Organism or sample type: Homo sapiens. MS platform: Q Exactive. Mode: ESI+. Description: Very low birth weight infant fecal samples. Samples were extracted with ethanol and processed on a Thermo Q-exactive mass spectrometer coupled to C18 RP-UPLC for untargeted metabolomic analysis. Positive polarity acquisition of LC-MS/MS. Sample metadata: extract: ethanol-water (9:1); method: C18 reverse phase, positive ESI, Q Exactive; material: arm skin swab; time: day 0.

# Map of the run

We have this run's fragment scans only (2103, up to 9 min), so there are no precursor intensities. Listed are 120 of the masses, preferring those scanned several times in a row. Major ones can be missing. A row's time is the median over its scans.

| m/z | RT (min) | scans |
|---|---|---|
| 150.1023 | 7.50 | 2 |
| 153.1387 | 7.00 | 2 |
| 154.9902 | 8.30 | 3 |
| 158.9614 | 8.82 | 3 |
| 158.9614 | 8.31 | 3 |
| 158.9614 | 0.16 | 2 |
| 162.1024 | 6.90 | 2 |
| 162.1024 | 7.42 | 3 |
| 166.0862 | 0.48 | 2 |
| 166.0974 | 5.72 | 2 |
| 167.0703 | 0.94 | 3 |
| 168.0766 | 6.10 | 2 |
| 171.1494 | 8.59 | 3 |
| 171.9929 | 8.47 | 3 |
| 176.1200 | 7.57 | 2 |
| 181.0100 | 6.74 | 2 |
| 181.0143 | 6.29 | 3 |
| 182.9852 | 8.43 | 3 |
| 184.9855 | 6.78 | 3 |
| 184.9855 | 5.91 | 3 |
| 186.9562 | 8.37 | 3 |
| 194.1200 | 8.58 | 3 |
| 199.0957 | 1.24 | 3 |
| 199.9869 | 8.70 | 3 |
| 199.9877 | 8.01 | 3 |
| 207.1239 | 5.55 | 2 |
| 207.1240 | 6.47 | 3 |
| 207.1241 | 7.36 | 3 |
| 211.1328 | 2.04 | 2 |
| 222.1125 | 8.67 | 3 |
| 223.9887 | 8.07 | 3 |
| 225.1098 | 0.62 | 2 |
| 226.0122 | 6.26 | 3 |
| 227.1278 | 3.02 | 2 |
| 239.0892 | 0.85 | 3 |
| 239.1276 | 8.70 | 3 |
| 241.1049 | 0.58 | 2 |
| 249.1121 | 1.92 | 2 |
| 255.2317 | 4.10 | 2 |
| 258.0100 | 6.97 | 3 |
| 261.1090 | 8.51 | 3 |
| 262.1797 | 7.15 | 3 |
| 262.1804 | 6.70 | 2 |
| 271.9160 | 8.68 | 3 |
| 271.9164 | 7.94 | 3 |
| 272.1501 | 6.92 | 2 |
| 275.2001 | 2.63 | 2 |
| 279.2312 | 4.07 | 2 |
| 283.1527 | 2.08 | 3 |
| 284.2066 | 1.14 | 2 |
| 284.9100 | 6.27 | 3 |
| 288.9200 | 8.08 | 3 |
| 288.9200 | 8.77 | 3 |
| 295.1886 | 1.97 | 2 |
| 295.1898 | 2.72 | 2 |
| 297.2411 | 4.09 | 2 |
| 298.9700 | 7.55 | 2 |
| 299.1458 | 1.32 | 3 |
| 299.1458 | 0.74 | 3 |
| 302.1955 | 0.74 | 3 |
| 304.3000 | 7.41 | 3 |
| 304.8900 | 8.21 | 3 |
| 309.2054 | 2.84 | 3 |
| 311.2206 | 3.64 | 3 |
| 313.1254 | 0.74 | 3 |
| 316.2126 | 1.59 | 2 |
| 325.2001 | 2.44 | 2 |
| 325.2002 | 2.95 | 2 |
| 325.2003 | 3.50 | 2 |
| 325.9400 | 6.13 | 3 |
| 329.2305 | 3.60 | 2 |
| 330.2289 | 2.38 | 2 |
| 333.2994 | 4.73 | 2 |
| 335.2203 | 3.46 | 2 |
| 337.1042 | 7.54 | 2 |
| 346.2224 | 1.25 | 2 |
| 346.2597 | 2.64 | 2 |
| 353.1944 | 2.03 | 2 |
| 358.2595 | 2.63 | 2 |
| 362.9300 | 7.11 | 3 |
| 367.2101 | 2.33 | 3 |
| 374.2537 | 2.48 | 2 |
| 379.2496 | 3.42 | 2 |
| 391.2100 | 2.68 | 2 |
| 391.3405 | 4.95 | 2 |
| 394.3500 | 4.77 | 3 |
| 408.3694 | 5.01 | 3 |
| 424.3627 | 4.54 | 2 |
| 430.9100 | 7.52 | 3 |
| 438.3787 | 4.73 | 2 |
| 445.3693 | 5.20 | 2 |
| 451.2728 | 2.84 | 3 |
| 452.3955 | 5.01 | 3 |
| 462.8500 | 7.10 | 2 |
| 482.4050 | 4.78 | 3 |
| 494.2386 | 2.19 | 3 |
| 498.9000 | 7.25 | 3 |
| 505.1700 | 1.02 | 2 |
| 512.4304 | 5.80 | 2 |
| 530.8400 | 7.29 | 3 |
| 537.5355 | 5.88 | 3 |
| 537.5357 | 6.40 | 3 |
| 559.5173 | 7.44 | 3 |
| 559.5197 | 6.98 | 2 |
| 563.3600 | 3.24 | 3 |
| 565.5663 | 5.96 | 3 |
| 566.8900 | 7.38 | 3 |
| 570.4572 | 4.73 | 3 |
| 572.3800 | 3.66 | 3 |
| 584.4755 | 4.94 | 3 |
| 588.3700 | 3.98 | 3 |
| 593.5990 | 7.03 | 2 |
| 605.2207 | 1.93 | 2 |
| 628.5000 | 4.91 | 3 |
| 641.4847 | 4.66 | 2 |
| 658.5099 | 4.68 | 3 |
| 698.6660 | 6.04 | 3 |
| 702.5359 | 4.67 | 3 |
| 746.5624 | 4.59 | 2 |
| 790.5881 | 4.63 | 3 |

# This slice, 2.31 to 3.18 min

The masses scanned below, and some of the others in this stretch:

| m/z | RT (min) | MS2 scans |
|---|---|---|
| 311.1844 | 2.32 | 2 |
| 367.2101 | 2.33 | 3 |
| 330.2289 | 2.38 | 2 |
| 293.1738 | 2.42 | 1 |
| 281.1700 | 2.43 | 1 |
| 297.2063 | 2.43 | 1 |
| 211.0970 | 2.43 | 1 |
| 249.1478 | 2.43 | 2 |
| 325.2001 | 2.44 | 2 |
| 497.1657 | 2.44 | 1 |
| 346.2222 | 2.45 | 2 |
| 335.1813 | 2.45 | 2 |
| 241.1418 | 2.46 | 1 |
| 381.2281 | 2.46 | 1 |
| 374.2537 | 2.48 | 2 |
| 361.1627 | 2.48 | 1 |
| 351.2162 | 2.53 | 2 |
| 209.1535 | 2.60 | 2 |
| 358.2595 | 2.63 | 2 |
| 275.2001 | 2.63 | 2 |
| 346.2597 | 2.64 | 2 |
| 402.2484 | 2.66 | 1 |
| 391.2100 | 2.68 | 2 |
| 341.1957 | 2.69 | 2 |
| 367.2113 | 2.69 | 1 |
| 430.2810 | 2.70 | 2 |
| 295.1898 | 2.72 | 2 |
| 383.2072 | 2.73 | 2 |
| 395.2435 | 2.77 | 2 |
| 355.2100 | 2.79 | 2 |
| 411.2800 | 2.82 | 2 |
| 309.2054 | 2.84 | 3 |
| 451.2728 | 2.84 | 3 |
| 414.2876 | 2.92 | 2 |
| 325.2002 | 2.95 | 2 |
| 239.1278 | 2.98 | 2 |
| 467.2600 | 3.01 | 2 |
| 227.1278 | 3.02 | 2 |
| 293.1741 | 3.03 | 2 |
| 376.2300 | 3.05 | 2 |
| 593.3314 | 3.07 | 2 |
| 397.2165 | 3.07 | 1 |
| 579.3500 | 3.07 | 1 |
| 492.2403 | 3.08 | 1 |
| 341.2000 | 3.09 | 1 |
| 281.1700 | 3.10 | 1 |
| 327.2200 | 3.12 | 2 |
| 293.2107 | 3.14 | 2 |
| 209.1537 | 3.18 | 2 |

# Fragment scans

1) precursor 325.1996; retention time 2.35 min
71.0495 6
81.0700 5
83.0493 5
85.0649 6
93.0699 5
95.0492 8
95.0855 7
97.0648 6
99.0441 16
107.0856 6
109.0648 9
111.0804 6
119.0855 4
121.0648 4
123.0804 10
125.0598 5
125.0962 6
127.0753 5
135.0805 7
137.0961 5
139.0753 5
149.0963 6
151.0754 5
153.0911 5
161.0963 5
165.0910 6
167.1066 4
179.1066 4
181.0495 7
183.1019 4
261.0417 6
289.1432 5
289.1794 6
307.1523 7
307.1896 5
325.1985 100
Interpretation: Precursor loses H2O to 307.1896, 2 H2O to 289.1794. Best ion formula, uncertain: C18H29O5+. A better scan would help confirm this. Estimated probability 0.80.

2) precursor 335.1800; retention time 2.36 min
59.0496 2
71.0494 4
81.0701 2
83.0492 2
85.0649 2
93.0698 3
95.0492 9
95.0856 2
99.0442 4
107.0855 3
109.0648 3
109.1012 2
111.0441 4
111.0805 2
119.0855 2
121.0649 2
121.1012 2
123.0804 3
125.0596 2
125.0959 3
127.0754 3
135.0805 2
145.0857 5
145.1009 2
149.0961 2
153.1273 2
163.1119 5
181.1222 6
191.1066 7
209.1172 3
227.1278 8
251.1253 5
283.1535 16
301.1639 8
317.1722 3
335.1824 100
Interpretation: Best ion formula, uncertain: C17H28NaO5+. A better scan would help confirm this. Estimated probability 0.64.

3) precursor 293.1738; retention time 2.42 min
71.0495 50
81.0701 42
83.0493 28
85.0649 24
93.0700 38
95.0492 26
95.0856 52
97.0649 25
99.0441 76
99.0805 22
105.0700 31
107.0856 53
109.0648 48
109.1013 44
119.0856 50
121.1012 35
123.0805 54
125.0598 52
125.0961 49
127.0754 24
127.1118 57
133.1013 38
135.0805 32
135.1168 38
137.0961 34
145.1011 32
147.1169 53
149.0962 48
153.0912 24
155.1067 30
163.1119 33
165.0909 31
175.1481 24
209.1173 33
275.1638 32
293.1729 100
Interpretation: Precursor loses H2O to 275.1638, C6H10O4 to 147.1169. The ion is C17H25O4+. A better scan would help confirm this. Estimated probability 0.96.

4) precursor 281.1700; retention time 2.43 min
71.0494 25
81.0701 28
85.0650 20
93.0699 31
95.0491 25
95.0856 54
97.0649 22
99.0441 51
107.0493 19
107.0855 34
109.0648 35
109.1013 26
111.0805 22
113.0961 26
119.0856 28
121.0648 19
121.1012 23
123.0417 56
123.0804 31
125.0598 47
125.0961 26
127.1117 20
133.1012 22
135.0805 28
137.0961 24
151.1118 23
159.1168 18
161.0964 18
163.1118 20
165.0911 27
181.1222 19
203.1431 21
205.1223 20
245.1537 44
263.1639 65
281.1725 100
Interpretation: By mass alone: 119.0856 C9H11+, 107.0855 C8H11+, 95.0856 C7H11+, 93.0699 C7H9+, 81.0701 C6H9+. No formula scored well. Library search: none.

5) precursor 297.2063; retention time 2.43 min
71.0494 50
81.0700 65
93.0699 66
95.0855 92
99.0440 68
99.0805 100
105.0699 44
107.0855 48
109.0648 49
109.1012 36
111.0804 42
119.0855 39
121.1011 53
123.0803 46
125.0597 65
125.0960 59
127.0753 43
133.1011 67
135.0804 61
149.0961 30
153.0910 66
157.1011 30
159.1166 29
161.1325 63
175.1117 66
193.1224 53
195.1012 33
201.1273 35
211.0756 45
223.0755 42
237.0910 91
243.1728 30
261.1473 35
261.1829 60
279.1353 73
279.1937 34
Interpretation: Best ion formula, uncertain: C17H29O4+. Estimated probability 0.88.
Candidates for C17H28O4 [M+H]+, with the chance of each:
Albocycline K3, CC1=CC=CC(C)(O)CCC(=O)OC(C)C(C)CCC1O, p=18%
5,6-Dihydrocineromycin B, CC1=CCCC(C)C(C)OC(=O)C=CC(C)(O)CCC1O, p=10%
2,3-dihydrocineromycin B, CC1=CCCC(C)C(C)OC(=O)CCC(C)(O)C=CC1O, p=8%
other, p=64%

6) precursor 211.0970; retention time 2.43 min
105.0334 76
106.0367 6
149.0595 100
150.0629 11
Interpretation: [M+H]+ of C11H14O4; a weak lead is 2-(2-Hydroxyethoxy)ethyl benzoate, O=C(OCCOCCO)c1ccccc1 or something close to it. Estimated probability 0.52. Likely class: Benzene and substituted derivatives.
Candidates for C11H14O4 [M+H]+, with the chance of each:
2-(2-Hydroxyethoxy)ethyl benzoate, O=C(OCCOCCO)c1ccccc1, p=44%
other, p=56%

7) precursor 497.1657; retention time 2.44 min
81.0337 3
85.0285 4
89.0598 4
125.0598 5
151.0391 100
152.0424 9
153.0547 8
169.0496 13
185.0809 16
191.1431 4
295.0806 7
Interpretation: [M+H]+ of C23H28O12; a weak lead is COc1cc(C(=O)OCC2OC(Oc3cc(OC)c(OC)c(OC)c3)C(O)C(O)C2O)ccc1O or something close to it. Estimated probability 0.52.

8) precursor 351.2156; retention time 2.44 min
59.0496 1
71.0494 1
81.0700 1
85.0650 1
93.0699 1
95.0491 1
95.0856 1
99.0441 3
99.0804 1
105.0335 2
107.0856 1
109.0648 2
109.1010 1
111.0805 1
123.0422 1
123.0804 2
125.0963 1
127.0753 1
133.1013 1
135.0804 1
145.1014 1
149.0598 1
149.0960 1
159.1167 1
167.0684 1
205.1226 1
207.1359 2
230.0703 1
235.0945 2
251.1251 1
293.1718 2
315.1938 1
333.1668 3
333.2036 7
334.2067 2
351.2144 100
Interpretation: Precursor loses H2O to 333.2036, 2 H2O to 315.1938. Best ion formula, uncertain: C18H32NaO5+. Estimated probability 0.63.

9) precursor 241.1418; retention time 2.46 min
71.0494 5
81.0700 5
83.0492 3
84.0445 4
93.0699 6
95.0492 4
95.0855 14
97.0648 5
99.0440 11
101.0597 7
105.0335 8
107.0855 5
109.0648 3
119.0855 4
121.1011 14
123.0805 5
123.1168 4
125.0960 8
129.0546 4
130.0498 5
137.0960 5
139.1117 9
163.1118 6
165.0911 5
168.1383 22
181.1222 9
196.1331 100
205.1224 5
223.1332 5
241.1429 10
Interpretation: Best ion formula, uncertain: C13H21O4+. Much of the strong signal is not assigned to this ion.

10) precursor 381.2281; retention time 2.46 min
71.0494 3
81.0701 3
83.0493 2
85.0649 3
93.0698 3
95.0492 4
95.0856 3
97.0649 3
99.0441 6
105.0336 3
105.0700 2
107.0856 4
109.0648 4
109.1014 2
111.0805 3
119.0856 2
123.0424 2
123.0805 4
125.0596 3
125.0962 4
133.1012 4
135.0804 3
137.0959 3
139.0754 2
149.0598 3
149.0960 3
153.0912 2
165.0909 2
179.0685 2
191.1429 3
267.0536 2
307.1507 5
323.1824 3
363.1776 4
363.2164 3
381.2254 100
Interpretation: Precursor loses H2O to 363.2164. Best ion formula, uncertain: C21H33O6+. Estimated probability 0.74.

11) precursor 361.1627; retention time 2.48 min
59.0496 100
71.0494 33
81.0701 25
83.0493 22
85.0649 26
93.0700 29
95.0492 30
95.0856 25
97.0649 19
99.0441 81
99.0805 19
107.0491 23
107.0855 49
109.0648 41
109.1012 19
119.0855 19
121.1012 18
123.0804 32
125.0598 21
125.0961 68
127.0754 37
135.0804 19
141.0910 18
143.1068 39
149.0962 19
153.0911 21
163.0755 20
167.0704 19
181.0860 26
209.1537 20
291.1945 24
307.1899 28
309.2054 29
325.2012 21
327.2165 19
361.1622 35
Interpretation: C20H25O6+; most likely C20H24O6 as [M+H]+. No structure assigned. A better scan would help confirm this. Estimated probability 0.79.

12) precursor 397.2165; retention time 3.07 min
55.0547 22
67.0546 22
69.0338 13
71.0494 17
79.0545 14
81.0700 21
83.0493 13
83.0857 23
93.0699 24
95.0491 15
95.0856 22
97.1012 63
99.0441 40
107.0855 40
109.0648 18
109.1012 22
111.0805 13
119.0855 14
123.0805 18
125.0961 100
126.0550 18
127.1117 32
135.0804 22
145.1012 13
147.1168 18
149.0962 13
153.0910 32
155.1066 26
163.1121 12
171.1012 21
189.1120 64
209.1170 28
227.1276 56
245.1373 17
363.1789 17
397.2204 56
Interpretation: By mass alone: 107.0855 C8H11+, 97.1012 C7H13+, 93.0699 C7H9+, 83.0857 C6H11+, 55.0547 C4H7+. Tentative formulas, best first: C20H33N2O4S+ 0.10. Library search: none.

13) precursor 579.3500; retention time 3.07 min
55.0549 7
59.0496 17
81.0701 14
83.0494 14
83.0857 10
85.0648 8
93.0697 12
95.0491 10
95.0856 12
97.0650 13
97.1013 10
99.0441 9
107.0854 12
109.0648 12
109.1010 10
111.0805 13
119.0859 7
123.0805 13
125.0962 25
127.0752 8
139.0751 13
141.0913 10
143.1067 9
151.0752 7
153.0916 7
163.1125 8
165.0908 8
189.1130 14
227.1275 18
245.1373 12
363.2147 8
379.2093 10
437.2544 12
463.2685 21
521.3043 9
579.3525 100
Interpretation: By mass alone: 107.0854 C8H11+, 95.0856 C7H11+, 93.0697 C7H9+, 81.0701 C6H9+, 59.0496 C3H7O+. Tentative formulas, best first: C32H51O9+ 0.17. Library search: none.

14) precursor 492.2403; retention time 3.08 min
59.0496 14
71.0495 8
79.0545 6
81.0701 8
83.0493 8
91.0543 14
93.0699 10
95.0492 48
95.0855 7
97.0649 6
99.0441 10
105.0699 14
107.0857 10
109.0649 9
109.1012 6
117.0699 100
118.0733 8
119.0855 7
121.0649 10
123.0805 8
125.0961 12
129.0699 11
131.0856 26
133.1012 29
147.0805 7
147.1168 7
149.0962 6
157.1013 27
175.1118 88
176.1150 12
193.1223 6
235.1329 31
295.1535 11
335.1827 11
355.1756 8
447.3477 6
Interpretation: Best ion formula, uncertain: C22H38NO11+. A better scan would help confirm this. Estimated probability 0.74.

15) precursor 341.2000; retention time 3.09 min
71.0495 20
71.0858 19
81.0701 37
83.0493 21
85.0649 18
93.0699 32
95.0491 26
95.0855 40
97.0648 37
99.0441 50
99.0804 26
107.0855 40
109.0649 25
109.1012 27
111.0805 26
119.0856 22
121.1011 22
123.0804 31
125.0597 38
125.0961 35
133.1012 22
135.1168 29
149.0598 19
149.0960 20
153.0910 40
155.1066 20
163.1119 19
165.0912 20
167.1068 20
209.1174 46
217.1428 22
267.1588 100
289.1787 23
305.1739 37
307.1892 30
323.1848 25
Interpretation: By mass alone: 135.1168 C10H15+, 107.0855 C8H11+, 95.0855 C7H11+, 93.0699 C7H9+, 81.0701 C6H9+. No formula scored well. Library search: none.

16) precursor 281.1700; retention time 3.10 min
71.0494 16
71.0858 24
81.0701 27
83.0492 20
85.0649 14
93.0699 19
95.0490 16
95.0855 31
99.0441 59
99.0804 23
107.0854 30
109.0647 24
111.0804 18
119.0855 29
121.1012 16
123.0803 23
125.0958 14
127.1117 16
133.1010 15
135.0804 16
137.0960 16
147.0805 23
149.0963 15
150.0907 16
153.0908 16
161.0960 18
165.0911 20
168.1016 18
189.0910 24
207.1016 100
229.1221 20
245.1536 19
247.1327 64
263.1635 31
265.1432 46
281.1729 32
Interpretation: Best ion formula, uncertain: C14H26NaO4+. A better scan would help confirm this. Estimated probability 0.70.
Candidates for C14H26O4 [M+Na]+, with the chance of each:
Tetradecanedioic acid, O=C(O)CCCCCCCCCCCCC(=O)O, p=11%
other, p=89%

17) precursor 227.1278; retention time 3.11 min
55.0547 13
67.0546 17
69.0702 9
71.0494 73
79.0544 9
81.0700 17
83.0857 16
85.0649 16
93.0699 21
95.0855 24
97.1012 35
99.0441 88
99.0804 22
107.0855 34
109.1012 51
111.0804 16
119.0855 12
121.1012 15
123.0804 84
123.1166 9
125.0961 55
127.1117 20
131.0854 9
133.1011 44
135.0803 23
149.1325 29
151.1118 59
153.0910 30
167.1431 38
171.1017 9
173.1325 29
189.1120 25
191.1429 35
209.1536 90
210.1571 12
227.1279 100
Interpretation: Precursor loses C5H8O4 to 95.0855, C6H10O4 to 81.0700. The ion is C12H19O4+. Possibly formed in the source. Estimated probability 0.98.

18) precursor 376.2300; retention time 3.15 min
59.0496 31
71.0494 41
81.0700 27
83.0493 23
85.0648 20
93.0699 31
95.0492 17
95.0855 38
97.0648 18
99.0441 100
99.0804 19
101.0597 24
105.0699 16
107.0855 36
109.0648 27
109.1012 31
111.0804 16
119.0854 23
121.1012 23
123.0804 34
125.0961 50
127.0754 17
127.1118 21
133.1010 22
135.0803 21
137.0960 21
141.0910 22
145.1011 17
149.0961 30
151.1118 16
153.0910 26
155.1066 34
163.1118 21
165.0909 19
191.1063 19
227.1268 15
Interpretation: By mass alone: 109.1012 C8H13+, 107.0855 C8H11+, 95.0855 C7H11+, 93.0699 C7H9+, 59.0496 C3H7O+. Tentative formulas, best first: C16H35NNaO7+ 0.52; C22H34NO2S+ 0.48. If right, neutral C16H35NO7, [M+Na]+. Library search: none.

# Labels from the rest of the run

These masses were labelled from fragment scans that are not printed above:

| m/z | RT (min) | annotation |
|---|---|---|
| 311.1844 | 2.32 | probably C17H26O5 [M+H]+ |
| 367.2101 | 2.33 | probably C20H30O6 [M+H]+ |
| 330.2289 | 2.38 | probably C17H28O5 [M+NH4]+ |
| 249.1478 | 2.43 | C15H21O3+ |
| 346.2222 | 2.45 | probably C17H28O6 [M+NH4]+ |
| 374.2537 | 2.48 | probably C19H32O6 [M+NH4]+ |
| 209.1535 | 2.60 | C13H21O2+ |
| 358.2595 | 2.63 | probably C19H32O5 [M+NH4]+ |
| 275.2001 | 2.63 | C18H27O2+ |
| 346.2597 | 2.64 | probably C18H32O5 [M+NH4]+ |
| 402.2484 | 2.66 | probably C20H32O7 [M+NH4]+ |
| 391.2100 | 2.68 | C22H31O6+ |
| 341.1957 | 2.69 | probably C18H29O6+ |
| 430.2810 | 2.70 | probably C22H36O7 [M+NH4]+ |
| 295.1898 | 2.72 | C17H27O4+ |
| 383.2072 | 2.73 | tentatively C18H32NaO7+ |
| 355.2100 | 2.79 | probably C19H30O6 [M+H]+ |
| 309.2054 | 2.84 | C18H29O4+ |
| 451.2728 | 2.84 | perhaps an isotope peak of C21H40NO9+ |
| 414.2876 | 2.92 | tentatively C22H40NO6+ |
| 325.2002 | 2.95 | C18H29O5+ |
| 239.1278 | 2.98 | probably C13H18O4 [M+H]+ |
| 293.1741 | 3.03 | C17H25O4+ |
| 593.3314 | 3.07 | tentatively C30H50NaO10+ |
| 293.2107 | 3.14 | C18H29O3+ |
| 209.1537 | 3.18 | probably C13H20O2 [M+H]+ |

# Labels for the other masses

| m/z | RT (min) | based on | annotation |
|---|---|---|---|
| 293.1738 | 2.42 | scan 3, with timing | probably [M+H-2H2O]+ of the molecule that gives 346.2222 (C17H28O6) |
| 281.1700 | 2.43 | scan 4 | unknown |
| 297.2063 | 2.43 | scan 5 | tentatively C17H29O4+ |
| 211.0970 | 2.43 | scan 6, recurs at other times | tentatively 2-(2-Hydroxyethoxy)ethyl benzoate or an isomer, C11H14O4 [M+H]+, usually a lab contaminant (perhaps background, or a peak's tail) |
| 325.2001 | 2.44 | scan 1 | tentatively C18H29O5+ |
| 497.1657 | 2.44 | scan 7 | tentatively COc1cc(C(=O)OCC2OC(Oc3cc(OC)c(OC)c(OC)c3)C(O)C(O)C2O)ccc1O or an isomer, C23H28O12 [M+H]+ |
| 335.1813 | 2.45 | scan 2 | tentatively C17H28NaO5+ |
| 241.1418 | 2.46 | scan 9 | tentatively C13H21O4+ (the spectrum may be mixed) |
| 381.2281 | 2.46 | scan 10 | tentatively C21H33O6+ |
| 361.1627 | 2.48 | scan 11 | probably C20H24O6 [M+H]+ |
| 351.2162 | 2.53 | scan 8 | tentatively C18H32NaO5+ |
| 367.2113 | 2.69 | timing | probably [M+H-H2O]+ of the molecule that gives 402.2484 (C20H32O7) |
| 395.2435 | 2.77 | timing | probably [M+H-H2O]+ of the molecule that gives 430.2810 (C22H36O7) |
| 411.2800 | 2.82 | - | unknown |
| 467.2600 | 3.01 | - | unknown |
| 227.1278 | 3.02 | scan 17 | C12H19O4+ |
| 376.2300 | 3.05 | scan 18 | unknown |
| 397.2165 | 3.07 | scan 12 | unknown |
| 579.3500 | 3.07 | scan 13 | unknown |
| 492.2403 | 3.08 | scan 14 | tentatively C22H38NO11+ |
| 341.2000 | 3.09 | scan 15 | unknown |
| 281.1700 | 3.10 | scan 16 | tentatively C14H26NaO4+ |
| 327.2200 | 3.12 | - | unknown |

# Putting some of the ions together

- At 2.45 min, 2 masses probably come from one molecule, C17H28O6: 346.2222 [M+NH4]+ and 293.1738 [M+H-2H2O]+.
- At 2.66 min, 2 masses probably come from one molecule, C20H32O7: 402.2484 [M+NH4]+ and 367.2113 [M+H-H2O]+.
- At 2.70 min, 2 masses probably come from one molecule, C22H36O7: 430.2810 [M+NH4]+ and 395.2435 [M+H-H2O]+.